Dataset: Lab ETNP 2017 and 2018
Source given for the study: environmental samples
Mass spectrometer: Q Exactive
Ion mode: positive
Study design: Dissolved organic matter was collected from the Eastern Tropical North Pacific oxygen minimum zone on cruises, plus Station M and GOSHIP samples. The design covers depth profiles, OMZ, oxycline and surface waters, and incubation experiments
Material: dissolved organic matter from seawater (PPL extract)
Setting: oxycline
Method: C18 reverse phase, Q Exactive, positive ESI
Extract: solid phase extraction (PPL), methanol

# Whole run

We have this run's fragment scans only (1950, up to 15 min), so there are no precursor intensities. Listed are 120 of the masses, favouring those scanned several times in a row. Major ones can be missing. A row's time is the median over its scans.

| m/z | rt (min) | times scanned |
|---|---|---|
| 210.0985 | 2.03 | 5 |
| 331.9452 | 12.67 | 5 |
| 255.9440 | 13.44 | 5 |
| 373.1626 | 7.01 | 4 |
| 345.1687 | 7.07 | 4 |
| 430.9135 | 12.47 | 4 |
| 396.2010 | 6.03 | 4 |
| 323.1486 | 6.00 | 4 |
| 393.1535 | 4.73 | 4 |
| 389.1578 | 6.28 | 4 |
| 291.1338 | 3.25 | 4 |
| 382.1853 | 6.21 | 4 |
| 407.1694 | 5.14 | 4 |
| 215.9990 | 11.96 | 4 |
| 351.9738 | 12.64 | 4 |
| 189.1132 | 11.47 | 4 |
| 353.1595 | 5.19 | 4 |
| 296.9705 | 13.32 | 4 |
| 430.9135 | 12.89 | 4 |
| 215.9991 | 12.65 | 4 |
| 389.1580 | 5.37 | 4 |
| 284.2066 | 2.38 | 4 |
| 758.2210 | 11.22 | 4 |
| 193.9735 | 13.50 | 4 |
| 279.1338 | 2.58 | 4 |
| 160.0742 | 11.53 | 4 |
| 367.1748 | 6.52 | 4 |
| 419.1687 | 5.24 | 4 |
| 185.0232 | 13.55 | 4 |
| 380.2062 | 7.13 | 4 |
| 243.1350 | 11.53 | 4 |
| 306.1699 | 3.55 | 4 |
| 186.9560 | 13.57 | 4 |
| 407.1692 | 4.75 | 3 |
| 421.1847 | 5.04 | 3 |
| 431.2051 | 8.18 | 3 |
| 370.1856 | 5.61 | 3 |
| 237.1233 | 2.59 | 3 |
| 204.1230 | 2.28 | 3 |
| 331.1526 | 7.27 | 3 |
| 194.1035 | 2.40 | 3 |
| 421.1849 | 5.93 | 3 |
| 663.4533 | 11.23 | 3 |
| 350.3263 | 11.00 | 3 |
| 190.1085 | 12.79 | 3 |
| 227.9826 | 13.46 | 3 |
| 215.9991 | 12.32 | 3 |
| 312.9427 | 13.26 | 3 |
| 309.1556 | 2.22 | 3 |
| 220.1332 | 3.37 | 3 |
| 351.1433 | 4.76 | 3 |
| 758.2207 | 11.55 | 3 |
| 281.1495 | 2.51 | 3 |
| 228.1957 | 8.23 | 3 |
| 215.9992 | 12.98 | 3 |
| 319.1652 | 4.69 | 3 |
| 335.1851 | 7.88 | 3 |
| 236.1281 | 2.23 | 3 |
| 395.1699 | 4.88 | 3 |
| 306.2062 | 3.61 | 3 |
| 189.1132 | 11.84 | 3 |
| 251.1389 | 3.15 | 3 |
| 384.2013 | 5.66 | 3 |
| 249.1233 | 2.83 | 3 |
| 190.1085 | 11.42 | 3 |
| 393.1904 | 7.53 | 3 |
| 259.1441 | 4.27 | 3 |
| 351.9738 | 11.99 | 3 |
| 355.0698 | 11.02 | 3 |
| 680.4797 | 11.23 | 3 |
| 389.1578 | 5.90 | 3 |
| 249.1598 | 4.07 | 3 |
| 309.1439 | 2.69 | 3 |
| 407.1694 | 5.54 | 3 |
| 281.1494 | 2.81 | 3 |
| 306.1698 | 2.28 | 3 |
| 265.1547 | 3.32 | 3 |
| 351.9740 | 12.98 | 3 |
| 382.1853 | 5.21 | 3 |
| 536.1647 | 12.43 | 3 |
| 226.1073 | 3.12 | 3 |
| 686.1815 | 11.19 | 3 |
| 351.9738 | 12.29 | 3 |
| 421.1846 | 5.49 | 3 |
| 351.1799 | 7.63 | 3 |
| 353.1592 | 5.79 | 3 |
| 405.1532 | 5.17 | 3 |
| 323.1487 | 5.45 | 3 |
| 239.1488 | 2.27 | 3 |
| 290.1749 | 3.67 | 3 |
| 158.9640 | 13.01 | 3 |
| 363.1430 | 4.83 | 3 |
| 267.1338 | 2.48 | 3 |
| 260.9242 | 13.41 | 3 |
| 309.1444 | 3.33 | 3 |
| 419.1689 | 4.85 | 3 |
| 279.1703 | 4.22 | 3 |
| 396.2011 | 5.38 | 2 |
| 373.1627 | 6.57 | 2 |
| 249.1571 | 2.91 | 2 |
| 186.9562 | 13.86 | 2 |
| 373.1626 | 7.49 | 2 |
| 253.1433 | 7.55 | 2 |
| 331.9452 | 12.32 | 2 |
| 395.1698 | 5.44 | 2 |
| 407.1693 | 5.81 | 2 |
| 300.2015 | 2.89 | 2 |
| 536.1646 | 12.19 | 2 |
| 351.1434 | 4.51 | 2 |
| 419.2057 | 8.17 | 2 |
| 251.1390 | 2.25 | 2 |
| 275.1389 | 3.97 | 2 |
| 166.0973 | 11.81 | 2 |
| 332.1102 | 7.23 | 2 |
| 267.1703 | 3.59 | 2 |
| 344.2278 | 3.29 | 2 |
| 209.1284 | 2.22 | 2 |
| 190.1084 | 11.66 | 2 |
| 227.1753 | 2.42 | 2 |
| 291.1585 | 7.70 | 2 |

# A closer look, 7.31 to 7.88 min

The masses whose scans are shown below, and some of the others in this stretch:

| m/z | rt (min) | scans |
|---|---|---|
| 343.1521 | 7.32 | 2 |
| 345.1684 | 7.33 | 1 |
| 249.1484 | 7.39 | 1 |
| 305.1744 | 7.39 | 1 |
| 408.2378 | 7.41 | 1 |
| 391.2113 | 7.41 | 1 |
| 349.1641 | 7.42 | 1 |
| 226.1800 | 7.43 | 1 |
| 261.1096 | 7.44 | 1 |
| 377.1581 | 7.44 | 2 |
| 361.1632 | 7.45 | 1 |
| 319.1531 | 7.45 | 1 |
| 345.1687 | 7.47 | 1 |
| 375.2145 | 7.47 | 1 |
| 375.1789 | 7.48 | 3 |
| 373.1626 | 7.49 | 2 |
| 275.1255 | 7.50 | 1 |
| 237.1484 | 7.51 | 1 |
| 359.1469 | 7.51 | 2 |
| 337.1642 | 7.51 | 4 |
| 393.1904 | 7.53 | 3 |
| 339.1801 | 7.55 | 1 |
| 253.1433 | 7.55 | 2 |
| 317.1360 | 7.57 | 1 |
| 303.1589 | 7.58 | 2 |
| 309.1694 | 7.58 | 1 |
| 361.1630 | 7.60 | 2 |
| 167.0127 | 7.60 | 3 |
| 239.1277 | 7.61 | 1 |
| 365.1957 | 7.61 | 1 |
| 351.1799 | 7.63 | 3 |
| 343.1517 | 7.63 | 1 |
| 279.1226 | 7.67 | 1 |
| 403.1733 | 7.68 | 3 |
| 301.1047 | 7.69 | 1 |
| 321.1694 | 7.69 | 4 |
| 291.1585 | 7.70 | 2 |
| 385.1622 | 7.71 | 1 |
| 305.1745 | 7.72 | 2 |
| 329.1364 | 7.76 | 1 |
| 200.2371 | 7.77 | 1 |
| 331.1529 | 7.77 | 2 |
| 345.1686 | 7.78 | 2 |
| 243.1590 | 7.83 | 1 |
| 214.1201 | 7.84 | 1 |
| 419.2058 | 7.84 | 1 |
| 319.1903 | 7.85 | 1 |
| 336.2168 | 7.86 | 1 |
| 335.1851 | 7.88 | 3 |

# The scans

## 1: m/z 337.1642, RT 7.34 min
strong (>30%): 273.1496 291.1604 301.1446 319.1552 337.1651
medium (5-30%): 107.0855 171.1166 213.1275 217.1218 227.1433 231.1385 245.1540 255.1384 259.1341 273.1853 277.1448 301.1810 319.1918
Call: Ion C18H25O6+, likely [M+H]+ of C18H24O6; structure open. Confidence 0.98.
Peak assignments:
- m/z 107.0855 C8H11+
- m/z 171.1166 C13H15+ (C5H10O6 lost)
- m/z 213.1275 C15H17O+ (C3H8O5 lost)
- m/z 217.1218 C14H17O2+ (C4H8O4 lost)
- m/z 227.1433 C16H19O+ (C2H6O5 lost)
- m/z 231.1385 C15H19O2+ (C3H6O4 lost)
- m/z 245.1540 C16H21O2+ (C2H4O4 lost)
- m/z 255.1384 C17H19O2+
- m/z 337.1651 C18H25O6+ (precursor)

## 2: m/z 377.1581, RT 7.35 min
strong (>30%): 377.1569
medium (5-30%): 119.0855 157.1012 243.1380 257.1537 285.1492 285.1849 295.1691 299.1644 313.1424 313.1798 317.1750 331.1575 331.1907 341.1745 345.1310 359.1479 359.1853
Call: Precursor loses H2O to 359.1479, CH4O to 345.1310, CH2O2 + H2O to 313.1424. Fragments with one fitting formula: 157.1012 C12H13+, 119.0855 C9H11+. No formula scored well. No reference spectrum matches.

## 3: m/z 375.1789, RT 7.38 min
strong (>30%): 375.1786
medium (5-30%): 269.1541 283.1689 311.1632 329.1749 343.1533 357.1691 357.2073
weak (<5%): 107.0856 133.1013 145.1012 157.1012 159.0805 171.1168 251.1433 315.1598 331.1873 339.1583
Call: Tentative composition C21H27O6+. Confidence 0.54.
Peak assignments:
- m/z 107.0856 C8H11+
- m/z 133.1013 C10H13+
- m/z 145.1012 C11H13+
- m/z 157.1012 C12H13+
- m/z 159.0805 C11H11O+
- m/z 171.1168 C13H15+
- m/z 251.1433 C18H19O+ (C3H8O5 lost)
- m/z 269.1541 C18H21O2+ (C3H6O4 lost)
- m/z 283.1689 C19H23O2+ (C2H4O4 lost)
- m/z 311.1632 C20H23O3+ (CH2O2 + H2O lost)
- m/z 315.1598 C19H23O4+ (C2H4O2 lost)
- m/z 329.1749 C20H25O4+ (CH2O2 lost)
- m/z 339.1583 C21H23O4+ (2 H2O lost)
- m/z 343.1533 C20H23O5+ (CH4O lost)
- m/z 357.1691 C21H25O5+ (H2O lost)
- m/z 375.1786 C21H27O6+ (precursor)

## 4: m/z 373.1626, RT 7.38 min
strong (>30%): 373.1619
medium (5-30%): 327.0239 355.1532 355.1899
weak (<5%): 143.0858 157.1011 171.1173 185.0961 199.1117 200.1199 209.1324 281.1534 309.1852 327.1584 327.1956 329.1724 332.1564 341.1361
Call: Tentative composition C19H26NaO6+. A better scan would help confirm this. Confidence 0.66.
Peak assignments:
- m/z 143.0858 C11H11+
- m/z 157.1011 C12H13+
- m/z 171.1173 C13H15+
- m/z 185.0961 C13H13O+ (C6H13NaO5 lost)
- m/z 199.1117 C14H15O+ (C5H11NaO5 lost)
- m/z 200.1199 C14H16O+•
- m/z 209.1324 C16H17+
- m/z 281.1534 C19H21O2+
- m/z 329.1724 C18H26NaO4+ (CO2 lost)
- m/z 341.1361 C18H22NaO5+ (CH4O lost)
- m/z 373.1619 C19H26NaO6+ (precursor)

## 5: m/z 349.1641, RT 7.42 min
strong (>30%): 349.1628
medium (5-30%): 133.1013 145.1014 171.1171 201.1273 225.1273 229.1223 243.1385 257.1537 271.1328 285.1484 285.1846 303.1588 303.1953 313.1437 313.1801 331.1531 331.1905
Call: Ion C19H25O6+, likely [M+H]+ of C19H24O6; structure open. Confidence 0.87.
Peak assignments:
- m/z 133.1013 C10H13+
- m/z 145.1014 C11H13+
- m/z 171.1171 C13H15+ (C6H10O6 lost)
- m/z 201.1273 C14H17O+ (C5H8O5 lost)
- m/z 225.1273 C16H17O+ (C3H8O5 lost)
- m/z 229.1223 C15H17O2+ (C4H8O4 lost)
- m/z 243.1385 C16H19O2+ (C3H6O4 lost)
- m/z 257.1537 C17H21O2+ (C2H4O4 lost)
- m/z 271.1328 C17H19O3+ (C2H6O3 lost)
- m/z 285.1484 C18H21O3+ (CH2O2 + H2O lost)
- m/z 303.1588 C18H23O4+ (CH2O2 lost)
- m/z 313.1437 C19H21O4+ (2 H2O lost)
- m/z 331.1531 C19H23O5+ (H2O lost)
- m/z 349.1628 C19H25O6+ (precursor)

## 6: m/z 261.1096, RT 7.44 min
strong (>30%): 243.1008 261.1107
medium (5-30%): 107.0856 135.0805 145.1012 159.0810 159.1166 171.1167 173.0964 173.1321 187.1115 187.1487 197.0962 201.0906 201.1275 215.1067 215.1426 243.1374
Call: Ion C13H18NaO4+, likely [M+Na]+ of C13H18O4; structure open. Confidence 0.88.
Peak assignments:
- m/z 107.0856 C8H11+ (C5H7NaO4 lost)
- m/z 135.0805 C9H11O+ (C4H7NaO3 lost)
- m/z 145.1012 C11H13+ (C2H5NaO4 lost)
- m/z 159.0810 C11H11O+
- m/z 159.1166 C12H15+ (CH3NaO4 lost)
- m/z 173.0964 C12H13O+
- m/z 187.1115 C13H15O+
- m/z 201.0906 C13H13O2+
- m/z 261.1107 C13H18NaO4+ (precursor)

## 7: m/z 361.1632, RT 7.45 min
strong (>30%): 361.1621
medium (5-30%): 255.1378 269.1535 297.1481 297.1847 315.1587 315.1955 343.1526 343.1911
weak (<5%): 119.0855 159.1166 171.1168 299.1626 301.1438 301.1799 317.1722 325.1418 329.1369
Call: Precursor loses H2O to 343.1526, 2 H2O to 325.1418, CH2O2 to 315.1587, CH2O2 + H2O to 297.1481. Fragments with one fitting formula: 171.1168 C13H15+, 159.1166 C12H15+, 119.0855 C9H11+. No formula scored well. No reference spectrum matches.

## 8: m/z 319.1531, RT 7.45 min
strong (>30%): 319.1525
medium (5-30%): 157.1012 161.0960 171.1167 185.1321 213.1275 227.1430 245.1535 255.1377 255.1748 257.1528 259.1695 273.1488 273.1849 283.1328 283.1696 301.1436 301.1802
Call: Tentative composition C18H23O5+. Confidence 0.86.
Peak assignments:
- m/z 157.1012 C12H13+ (C6H10O5 lost)
- m/z 161.0960 C11H13O+ (C7H10O4 lost)
- m/z 171.1167 C13H15+ (C5H8O5 lost)
- m/z 185.1321 C14H17+ (C4H6O5 lost)
- m/z 213.1275 C15H17O+ (C3H6O4 lost)
- m/z 227.1430 C16H19O+ (C2H4O4 lost)
- m/z 245.1535 C16H21O2+ (C2H2O3 lost)
- m/z 255.1377 C17H19O2+ (CH2O2 + H2O lost)
- m/z 257.1528 C17H21O2+ (CH2O3 lost)
- m/z 273.1488 C17H21O3+ (CH2O2 lost)
- m/z 283.1328 C18H19O3+ (2 H2O lost)
- m/z 301.1436 C18H21O4+ (H2O lost)
- m/z 319.1525 C18H23O5+ (precursor)

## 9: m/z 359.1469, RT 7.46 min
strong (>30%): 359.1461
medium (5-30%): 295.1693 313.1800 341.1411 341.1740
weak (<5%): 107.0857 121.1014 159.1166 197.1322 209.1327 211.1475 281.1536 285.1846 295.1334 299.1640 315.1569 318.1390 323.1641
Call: Ion C18H24NaO6+, likely [M+Na]+ of C18H24O6; structure open. Another ion of the same compound would help confirm this. Confidence 0.92.
Peak assignments:
- m/z 107.0857 C8H11+
- m/z 121.1014 C9H13+
- m/z 159.1166 C12H15+
- m/z 197.1322 C15H17+ (C3H7NaO6 lost)
- m/z 209.1327 C16H17+
- m/z 211.1475 C16H19+ (C2H5NaO6 lost)
- m/z 315.1569 C17H24NaO4+ (CO2 lost)
- m/z 359.1461 C18H24NaO6+ (precursor)

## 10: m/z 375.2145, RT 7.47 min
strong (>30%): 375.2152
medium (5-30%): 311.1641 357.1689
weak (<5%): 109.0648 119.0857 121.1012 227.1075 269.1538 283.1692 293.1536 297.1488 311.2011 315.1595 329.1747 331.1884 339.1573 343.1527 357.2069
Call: Fragments with one fitting formula: 121.1012 C9H13+, 119.0857 C9H11+, 109.0648 C7H9O+. No formula scored well. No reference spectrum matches.

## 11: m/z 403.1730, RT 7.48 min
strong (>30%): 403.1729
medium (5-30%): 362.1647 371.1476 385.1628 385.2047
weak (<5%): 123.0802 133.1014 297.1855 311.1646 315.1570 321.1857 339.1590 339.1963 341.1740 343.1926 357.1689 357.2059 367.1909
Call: Tentative composition C20H28NaO7+. Confidence 0.87.
Peak assignments:
- m/z 123.0802 C8H11O+
- m/z 133.1014 C10H13+
- m/z 311.1646 C20H23O3+
- m/z 315.1570 C17H24NaO4+ (C3H4O3 lost)
- m/z 371.1476 C19H24NaO6+ (CH4O lost)
- m/z 385.1628 C20H26NaO6+ (H2O lost)
- m/z 403.1729 C20H28NaO7+ (precursor)

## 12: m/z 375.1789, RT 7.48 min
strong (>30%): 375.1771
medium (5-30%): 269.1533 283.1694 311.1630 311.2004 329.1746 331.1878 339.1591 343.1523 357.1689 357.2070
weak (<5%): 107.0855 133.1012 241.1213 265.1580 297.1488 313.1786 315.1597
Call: Precursor loses H2O to 357.1689, 2 H2O to 339.1591, CH2O2 to 329.1746, CH2O2 + H2O to 311.1630. Fragments with one fitting formula: 133.1012 C10H13+, 107.0855 C8H11+. No formula scored well. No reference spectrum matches.

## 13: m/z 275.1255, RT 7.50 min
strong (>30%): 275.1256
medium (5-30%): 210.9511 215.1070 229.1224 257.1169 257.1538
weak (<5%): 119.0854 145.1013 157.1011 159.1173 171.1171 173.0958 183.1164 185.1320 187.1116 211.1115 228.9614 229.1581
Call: Composition C14H20NaO4+; not identified further. Another ion of the same compound would help confirm this. Confidence 0.96.
Peak assignments:
- m/z 119.0854 C9H11+ (C5H9NaO4 lost)
- m/z 145.1013 C11H13+ (C3H7NaO4 lost)
- m/z 157.1011 C12H13+
- m/z 159.1173 C12H15+ (C2H5NaO4 lost)
- m/z 171.1171 C13H15+
- m/z 173.0958 C12H13O+
- m/z 183.1164 C14H15+
- m/z 187.1116 C13H15O+
- m/z 215.1070 C14H15O2+
- m/z 275.1256 C14H20NaO4+ (precursor)

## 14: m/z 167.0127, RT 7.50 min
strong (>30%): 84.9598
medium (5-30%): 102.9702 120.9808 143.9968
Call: Reads as inorganic or metal-containing ion. Confidence 0.80.

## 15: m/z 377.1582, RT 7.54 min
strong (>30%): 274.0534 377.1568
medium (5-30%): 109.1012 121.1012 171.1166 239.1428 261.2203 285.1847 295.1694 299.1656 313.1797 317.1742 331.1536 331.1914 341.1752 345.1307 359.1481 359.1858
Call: Precursor loses H2O to 359.1481, CH2O2 to 331.1536. Fragments with one fitting formula: 171.1166 C13H15+, 121.1012 C9H13+, 109.1012 C8H13+. No formula scored well. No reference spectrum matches.

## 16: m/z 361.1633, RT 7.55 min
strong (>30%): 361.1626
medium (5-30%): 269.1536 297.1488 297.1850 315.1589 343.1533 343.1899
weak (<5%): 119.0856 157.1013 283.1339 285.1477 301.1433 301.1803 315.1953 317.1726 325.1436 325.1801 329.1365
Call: Ion C20H25O6+, likely [M+H]+ of C20H24O6; structure open. Confidence 0.82.
Peak assignments:
- m/z 119.0856 C9H11+
- m/z 157.1013 C12H13+
- m/z 269.1536 C18H21O2+ (C2H4O4 lost)
- m/z 285.1477 C18H21O3+ (C2H4O3 lost)
- m/z 297.1488 C19H21O3+ (CH2O2 + H2O lost)
- m/z 301.1433 C18H21O4+ (C2H4O2 lost)
- m/z 315.1589 C19H23O4+ (CH2O2 lost)
- m/z 325.1436 C20H21O4+ (2 H2O lost)
- m/z 343.1533 C20H23O5+ (H2O lost)
- m/z 361.1626 C20H25O6+ (precursor)

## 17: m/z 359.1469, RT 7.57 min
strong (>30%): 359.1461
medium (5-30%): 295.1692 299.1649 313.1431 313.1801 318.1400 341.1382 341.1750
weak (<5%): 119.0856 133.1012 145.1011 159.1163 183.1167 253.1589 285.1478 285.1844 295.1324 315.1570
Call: Precursor loses CO2 to 315.1570, C2H2O3 to 285.1478. Fragments with one fitting formula: 159.1163 C12H15+, 145.1011 C11H13+, 133.1012 C10H13+, 119.0856 C9H11+. No formula scored well. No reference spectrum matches.

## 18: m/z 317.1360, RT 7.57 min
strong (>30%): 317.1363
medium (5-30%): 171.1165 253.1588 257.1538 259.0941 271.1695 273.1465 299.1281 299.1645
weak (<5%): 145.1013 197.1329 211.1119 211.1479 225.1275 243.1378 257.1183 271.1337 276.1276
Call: Ion C16H22NaO5+, likely [M+Na]+ of C16H22O5; structure open. A better scan would help confirm this. Confidence 0.81.
Peak assignments:
- m/z 145.1013 C11H13+ (C5H9NaO5 lost)
- m/z 171.1165 C13H15+ (C3H7NaO5 lost)
- m/z 197.1329 C15H17+
- m/z 211.1119 C15H15O+
- m/z 225.1275 C16H17O+
- m/z 243.1378 C16H19O2+
- m/z 259.0941 C13H16NaO4+ (C3H6O lost)
- m/z 273.1465 C15H22NaO3+ (CO2 lost)
- m/z 317.1363 C16H22NaO5+ (precursor)

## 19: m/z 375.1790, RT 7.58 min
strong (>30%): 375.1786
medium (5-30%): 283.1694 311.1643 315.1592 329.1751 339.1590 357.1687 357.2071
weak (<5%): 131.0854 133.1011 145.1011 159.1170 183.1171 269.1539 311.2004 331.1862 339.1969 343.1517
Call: Tentative composition C21H27O6+. Confidence 0.54.
Peak assignments:
- m/z 131.0854 C10H11+
- m/z 133.1011 C10H13+
- m/z 145.1011 C11H13+
- m/z 159.1170 C12H15+
- m/z 183.1171 C14H15+ (C7H12O6 lost)
- m/z 269.1539 C18H21O2+ (C3H6O4 lost)
- m/z 283.1694 C19H23O2+ (C2H4O4 lost)
- m/z 311.1643 C20H23O3+ (CH2O2 + H2O lost)
- m/z 315.1592 C19H23O4+ (C2H4O2 lost)
- m/z 329.1751 C20H25O4+ (CH2O2 lost)
- m/z 339.1590 C21H23O4+ (2 H2O lost)
- m/z 357.1687 C21H25O5+ (H2O lost)
- m/z 375.1786 C21H27O6+ (precursor)

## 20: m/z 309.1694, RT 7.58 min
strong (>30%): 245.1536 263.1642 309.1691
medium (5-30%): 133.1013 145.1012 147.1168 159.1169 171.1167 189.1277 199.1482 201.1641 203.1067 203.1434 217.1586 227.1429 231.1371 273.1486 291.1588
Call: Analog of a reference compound (CC1C(=O)OC2C1CCC1(C)C(=O)C(=O)C(O)C(C)C21); mass difference +28.0313, +C2H4. So [M+H]+ of C17H24O5. The link is tentative.
Peak assignments:
- m/z 133.1013 C10H13+ (C7H12O5 lost)
- m/z 145.1012 C11H13+ (C6H12O5 lost)
- m/z 147.1168 C11H15+ (C6H10O5 lost)
- m/z 159.1169 C12H15+ (C5H10O5 lost)
- m/z 171.1167 C13H15+ (C4H10O5 lost)
- m/z 189.1277 C13H17O+ (C4H8O4 lost)
- m/z 199.1482 C15H19+ (C2H6O5 lost)
- m/z 203.1067 C13H15O2+ (C4H10O3 lost)
- m/z 203.1434 C14H19O+ (C3H6O4 lost)
- m/z 217.1586 C15H21O+ (C2H4O4 lost)
- m/z 227.1429 C16H19O+
- m/z 245.1536 C16H21O2+ (CH2O2 + H2O lost)
- m/z 263.1642 C16H23O3+ (CH2O2 lost)
- m/z 273.1486 C17H21O3+ (2 H2O lost)
- m/z 291.1588 C17H23O4+ (H2O lost)
- m/z 309.1691 C17H25O5+ (precursor)

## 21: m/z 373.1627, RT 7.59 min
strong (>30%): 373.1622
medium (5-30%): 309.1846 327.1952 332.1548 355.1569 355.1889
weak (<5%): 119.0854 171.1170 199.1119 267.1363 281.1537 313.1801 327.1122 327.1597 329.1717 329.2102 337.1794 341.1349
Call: Tentative composition C19H26NaO6+. Another ion of the same compound would help confirm this.

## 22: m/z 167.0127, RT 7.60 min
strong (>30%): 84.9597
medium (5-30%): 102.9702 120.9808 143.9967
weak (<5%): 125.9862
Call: Reads as inorganic or metal-containing ion. Confidence 0.80.

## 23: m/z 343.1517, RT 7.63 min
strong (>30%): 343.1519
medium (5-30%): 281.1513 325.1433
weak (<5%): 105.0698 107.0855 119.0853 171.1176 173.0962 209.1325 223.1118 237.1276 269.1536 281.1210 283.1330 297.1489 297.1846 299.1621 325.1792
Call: Tentative composition C18H24NaO5+. Confidence 0.85.
Peak assignments:
- m/z 105.0698 C8H9+
- m/z 107.0855 C8H11+
- m/z 119.0853 C9H11+
- m/z 171.1176 C13H15+ (C5H9NaO5 lost)
- m/z 173.0962 C12H13O+ (C6H11NaO4 lost)
- m/z 209.1325 C16H17+
- m/z 223.1118 C16H15O+
- m/z 237.1276 C17H17O+
- m/z 269.1536 C18H21O2+
- m/z 281.1513 C17H22NaO2+ (CH2O3 lost)
- m/z 283.1330 C18H19O3+
- m/z 299.1621 C17H24NaO3+ (CO2 lost)
- m/z 343.1519 C18H24NaO5+ (precursor)

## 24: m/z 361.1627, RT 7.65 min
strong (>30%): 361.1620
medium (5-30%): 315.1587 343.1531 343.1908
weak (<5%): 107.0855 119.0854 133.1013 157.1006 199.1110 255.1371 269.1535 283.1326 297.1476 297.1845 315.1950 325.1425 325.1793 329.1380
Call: Precursor loses H2O to 343.1531, 2 H2O to 325.1425, CH2O2 + H2O to 297.1476, C6H10O5 to 199.1110. Fragments with one fitting formula: 133.1013 C10H13+, 119.0854 C9H11+, 107.0855 C8H11+. No formula scored well. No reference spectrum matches.

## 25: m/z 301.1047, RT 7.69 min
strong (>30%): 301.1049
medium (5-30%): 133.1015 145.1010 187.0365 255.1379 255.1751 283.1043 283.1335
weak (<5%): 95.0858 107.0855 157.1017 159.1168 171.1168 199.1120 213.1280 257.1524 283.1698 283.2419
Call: Tentative composition C15H18NaO5+. Another ion of the same compound would help confirm this. Confidence 0.73.
Peak assignments:
- m/z 95.0858 C7H11+
- m/z 107.0855 C8H11+ (C7H7NaO5 lost)
- m/z 133.1015 C10H13+ (C5H5NaO5 lost)
- m/z 145.1010 C11H13+ (C4H5NaO5 lost)
- m/z 157.1017 C12H13+ (C3H5NaO5 lost)
- m/z 159.1168 C12H15+ (C3H3NaO5 lost)
- m/z 171.1168 C13H15+ (C2H3NaO5 lost)
- m/z 187.0365 C9H8NaO3+ (C6H10O2 lost)
- m/z 199.1120 C14H15O+ (CH3NaO4 lost)
- m/z 301.1049 C15H18NaO5+ (precursor)

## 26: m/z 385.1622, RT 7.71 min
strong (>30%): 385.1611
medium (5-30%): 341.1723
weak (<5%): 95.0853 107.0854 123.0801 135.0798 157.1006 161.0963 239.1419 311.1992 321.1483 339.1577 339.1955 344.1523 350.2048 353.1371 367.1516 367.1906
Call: Composition C20H26NaO6+; not identified further. Confidence 0.97.
Peak assignments:
- m/z 95.0853 C7H11+
- m/z 107.0854 C8H11+
- m/z 123.0801 C8H11O+
- m/z 135.0798 C9H11O+
- m/z 157.1006 C12H13+
- m/z 161.0963 C11H13O+
- m/z 339.1577 C19H24NaO4+ (CH2O2 lost)
- m/z 341.1723 C19H26NaO4+ (CO2 lost)
- m/z 353.1371 C19H22NaO5+ (CH4O lost)
- m/z 367.1516 C20H24NaO5+ (H2O lost)
- m/z 385.1611 C20H26NaO6+ (precursor)

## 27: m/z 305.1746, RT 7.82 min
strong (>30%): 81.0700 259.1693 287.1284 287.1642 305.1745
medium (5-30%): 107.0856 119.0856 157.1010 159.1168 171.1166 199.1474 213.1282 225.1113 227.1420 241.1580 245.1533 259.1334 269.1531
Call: Composition C18H25O4+; not identified further. Confidence 0.99.
Peak assignments:
- m/z 81.0700 C6H9+
- m/z 107.0856 C8H11+ (C10H14O4 lost)
- m/z 119.0856 C9H11+ (C9H14O4 lost)
- m/z 157.1010 C12H13+ (C6H12O4 lost)
- m/z 159.1168 C12H15+ (C6H10O4 lost)
- m/z 171.1166 C13H15+ (C5H10O4 lost)
- m/z 199.1474 C15H19+ (C3H6O4 lost)
- m/z 213.1282 C15H17O+ (C3H8O3 lost)
- m/z 225.1113 C12H17O4+ (C6H8 lost)
- m/z 241.1580 C17H21O+ (CH2O2 + H2O lost)
- m/z 245.1533 C16H21O2+ (C2H4O2 lost)
- m/z 259.1334 C16H19O3+ (C2H6O lost)
- m/z 259.1693 C17H23O2+ (CH2O2 lost)
- m/z 269.1531 C18H21O2+ (2 H2O lost)
- m/z 287.1642 C18H23O3+ (H2O lost)
- m/z 305.1745 C18H25O4+ (precursor)

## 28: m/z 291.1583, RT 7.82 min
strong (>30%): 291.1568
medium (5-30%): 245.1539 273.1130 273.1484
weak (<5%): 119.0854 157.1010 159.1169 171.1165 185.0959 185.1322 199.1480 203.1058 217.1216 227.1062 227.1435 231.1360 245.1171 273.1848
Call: Precursor loses H2O to 273.1484, CH2O2 to 245.1539, C2H6O to 245.1171, CH2O2 + H2O to 227.1435. Fragments with one fitting formula: 171.1165 C13H15+, 159.1169 C12H15+, 157.1010 C12H13+, 119.0854 C9H11+. No formula scored well. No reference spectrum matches.

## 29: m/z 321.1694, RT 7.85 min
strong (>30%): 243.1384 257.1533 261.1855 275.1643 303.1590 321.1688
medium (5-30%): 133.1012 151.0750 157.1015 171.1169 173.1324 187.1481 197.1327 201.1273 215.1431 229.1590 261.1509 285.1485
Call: Ion C18H25O5+, likely [M+H]+ of C18H24O5; structure open. Confidence 0.88.
Peak assignments:
- m/z 133.1012 C10H13+ (C8H12O5 lost)
- m/z 151.0750 C9H11O2+ (C9H14O3 lost)
- m/z 157.1015 C12H13+ (C6H12O5 lost)
- m/z 171.1169 C13H15+ (C5H10O5 lost)
- m/z 173.1324 C13H17+ (C5H8O5 lost)
- m/z 187.1481 C14H19+ (C4H6O5 lost)
- m/z 197.1327 C15H17+ (C3H8O5 lost)
- m/z 201.1273 C14H17O+ (C4H8O4 lost)
- m/z 215.1431 C15H19O+ (C3H6O4 lost)
- m/z 229.1590 C16H21O+ (C2H4O4 lost)
- m/z 243.1384 C16H19O2+ (C2H6O3 lost)
- m/z 257.1533 C17H21O2+ (CH2O2 + H2O lost)
- m/z 275.1643 C17H23O3+ (CH2O2 lost)
- m/z 285.1485 C18H21O3+ (2 H2O lost)
- m/z 303.1590 C18H23O4+ (H2O lost)
- m/z 321.1688 C18H25O5+ (precursor)

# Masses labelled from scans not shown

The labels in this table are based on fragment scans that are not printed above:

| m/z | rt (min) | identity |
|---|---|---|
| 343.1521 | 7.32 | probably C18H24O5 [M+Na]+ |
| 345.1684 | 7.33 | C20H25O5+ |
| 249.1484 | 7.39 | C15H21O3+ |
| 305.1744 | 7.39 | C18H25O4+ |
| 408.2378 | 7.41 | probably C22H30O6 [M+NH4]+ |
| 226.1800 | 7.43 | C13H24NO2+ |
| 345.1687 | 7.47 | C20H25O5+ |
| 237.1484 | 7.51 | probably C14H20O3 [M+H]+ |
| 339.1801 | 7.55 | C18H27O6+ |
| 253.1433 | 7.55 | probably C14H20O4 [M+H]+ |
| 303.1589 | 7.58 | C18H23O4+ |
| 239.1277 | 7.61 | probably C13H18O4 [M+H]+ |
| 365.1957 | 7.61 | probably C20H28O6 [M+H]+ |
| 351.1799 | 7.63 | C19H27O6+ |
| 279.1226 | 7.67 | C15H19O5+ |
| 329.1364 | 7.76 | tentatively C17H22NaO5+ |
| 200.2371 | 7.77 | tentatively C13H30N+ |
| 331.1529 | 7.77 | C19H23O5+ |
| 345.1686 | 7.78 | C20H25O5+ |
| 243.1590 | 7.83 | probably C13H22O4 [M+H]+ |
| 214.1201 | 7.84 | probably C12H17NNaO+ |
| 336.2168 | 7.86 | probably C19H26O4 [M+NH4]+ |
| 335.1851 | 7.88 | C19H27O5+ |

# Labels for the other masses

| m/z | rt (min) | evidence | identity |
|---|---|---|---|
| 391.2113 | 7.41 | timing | probably [M+H]+ of the molecule that gives 408.2378 (C22H30O6) |
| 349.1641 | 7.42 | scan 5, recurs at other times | probably C19H24O6 [M+H]+ (perhaps background, or a peak's tail) |
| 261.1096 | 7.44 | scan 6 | probably C13H18O4 [M+Na]+ |
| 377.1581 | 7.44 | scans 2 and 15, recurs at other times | unknown (perhaps background, or a peak's tail) |
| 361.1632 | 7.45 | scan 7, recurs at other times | unknown (perhaps background, or a peak's tail) |
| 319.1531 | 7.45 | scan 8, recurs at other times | tentatively C18H23O5+ (perhaps background, or a peak's tail) |
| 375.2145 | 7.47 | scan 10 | unknown |
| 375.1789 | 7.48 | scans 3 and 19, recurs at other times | tentatively C21H27O6+ (perhaps background, or a peak's tail) |
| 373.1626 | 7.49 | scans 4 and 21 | tentatively C19H26NaO6+ |
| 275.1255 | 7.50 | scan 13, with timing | probably [M+Na]+ of the molecule that gives 253.1433 (C14H20O4) |
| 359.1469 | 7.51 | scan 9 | probably C18H24O6 [M+Na]+ |
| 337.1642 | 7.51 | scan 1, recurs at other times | probably C18H24O6 [M+H]+ (perhaps background, or a peak's tail) |
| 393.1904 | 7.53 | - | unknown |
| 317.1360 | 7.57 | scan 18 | probably C16H22O5 [M+Na]+ |
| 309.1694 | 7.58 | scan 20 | probably C17H24O5 [M+H]+ |
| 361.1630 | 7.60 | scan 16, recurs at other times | probably C20H24O6 [M+H]+ (perhaps background, or a peak's tail) |
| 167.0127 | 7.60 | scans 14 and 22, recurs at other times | probably an inorganic or metal-containing ion (perhaps background, or a peak's tail) |
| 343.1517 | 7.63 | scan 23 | tentatively C18H24NaO5+ |
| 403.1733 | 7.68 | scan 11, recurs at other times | tentatively C20H28NaO7+ (perhaps background, or a peak's tail) |
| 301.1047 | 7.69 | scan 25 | tentatively C15H18NaO5+ |
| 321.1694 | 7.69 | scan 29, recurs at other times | probably C18H24O5 [M+H]+ (perhaps background, or a peak's tail) |
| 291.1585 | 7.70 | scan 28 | unknown |
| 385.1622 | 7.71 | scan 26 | C20H26NaO6+ |
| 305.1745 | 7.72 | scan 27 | C18H25O4+ |
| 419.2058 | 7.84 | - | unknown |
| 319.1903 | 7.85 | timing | probably [M+H]+ of the molecule that gives 336.2168 (C19H26O4) |

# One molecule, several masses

- At 7.41 min, 2 masses probably come from one molecule, C22H30O6: 408.2378 [M+NH4]+ and 391.2113 [M+H]+.
- At 7.55 min, 2 masses probably come from one molecule, C14H20O4: 253.1433 [M+H]+ and 275.1255 [M+Na]+.
- At 7.86 min, 2 masses probably come from one molecule, C19H26O4: 336.2168 [M+NH4]+ and 319.1903 [M+H]+.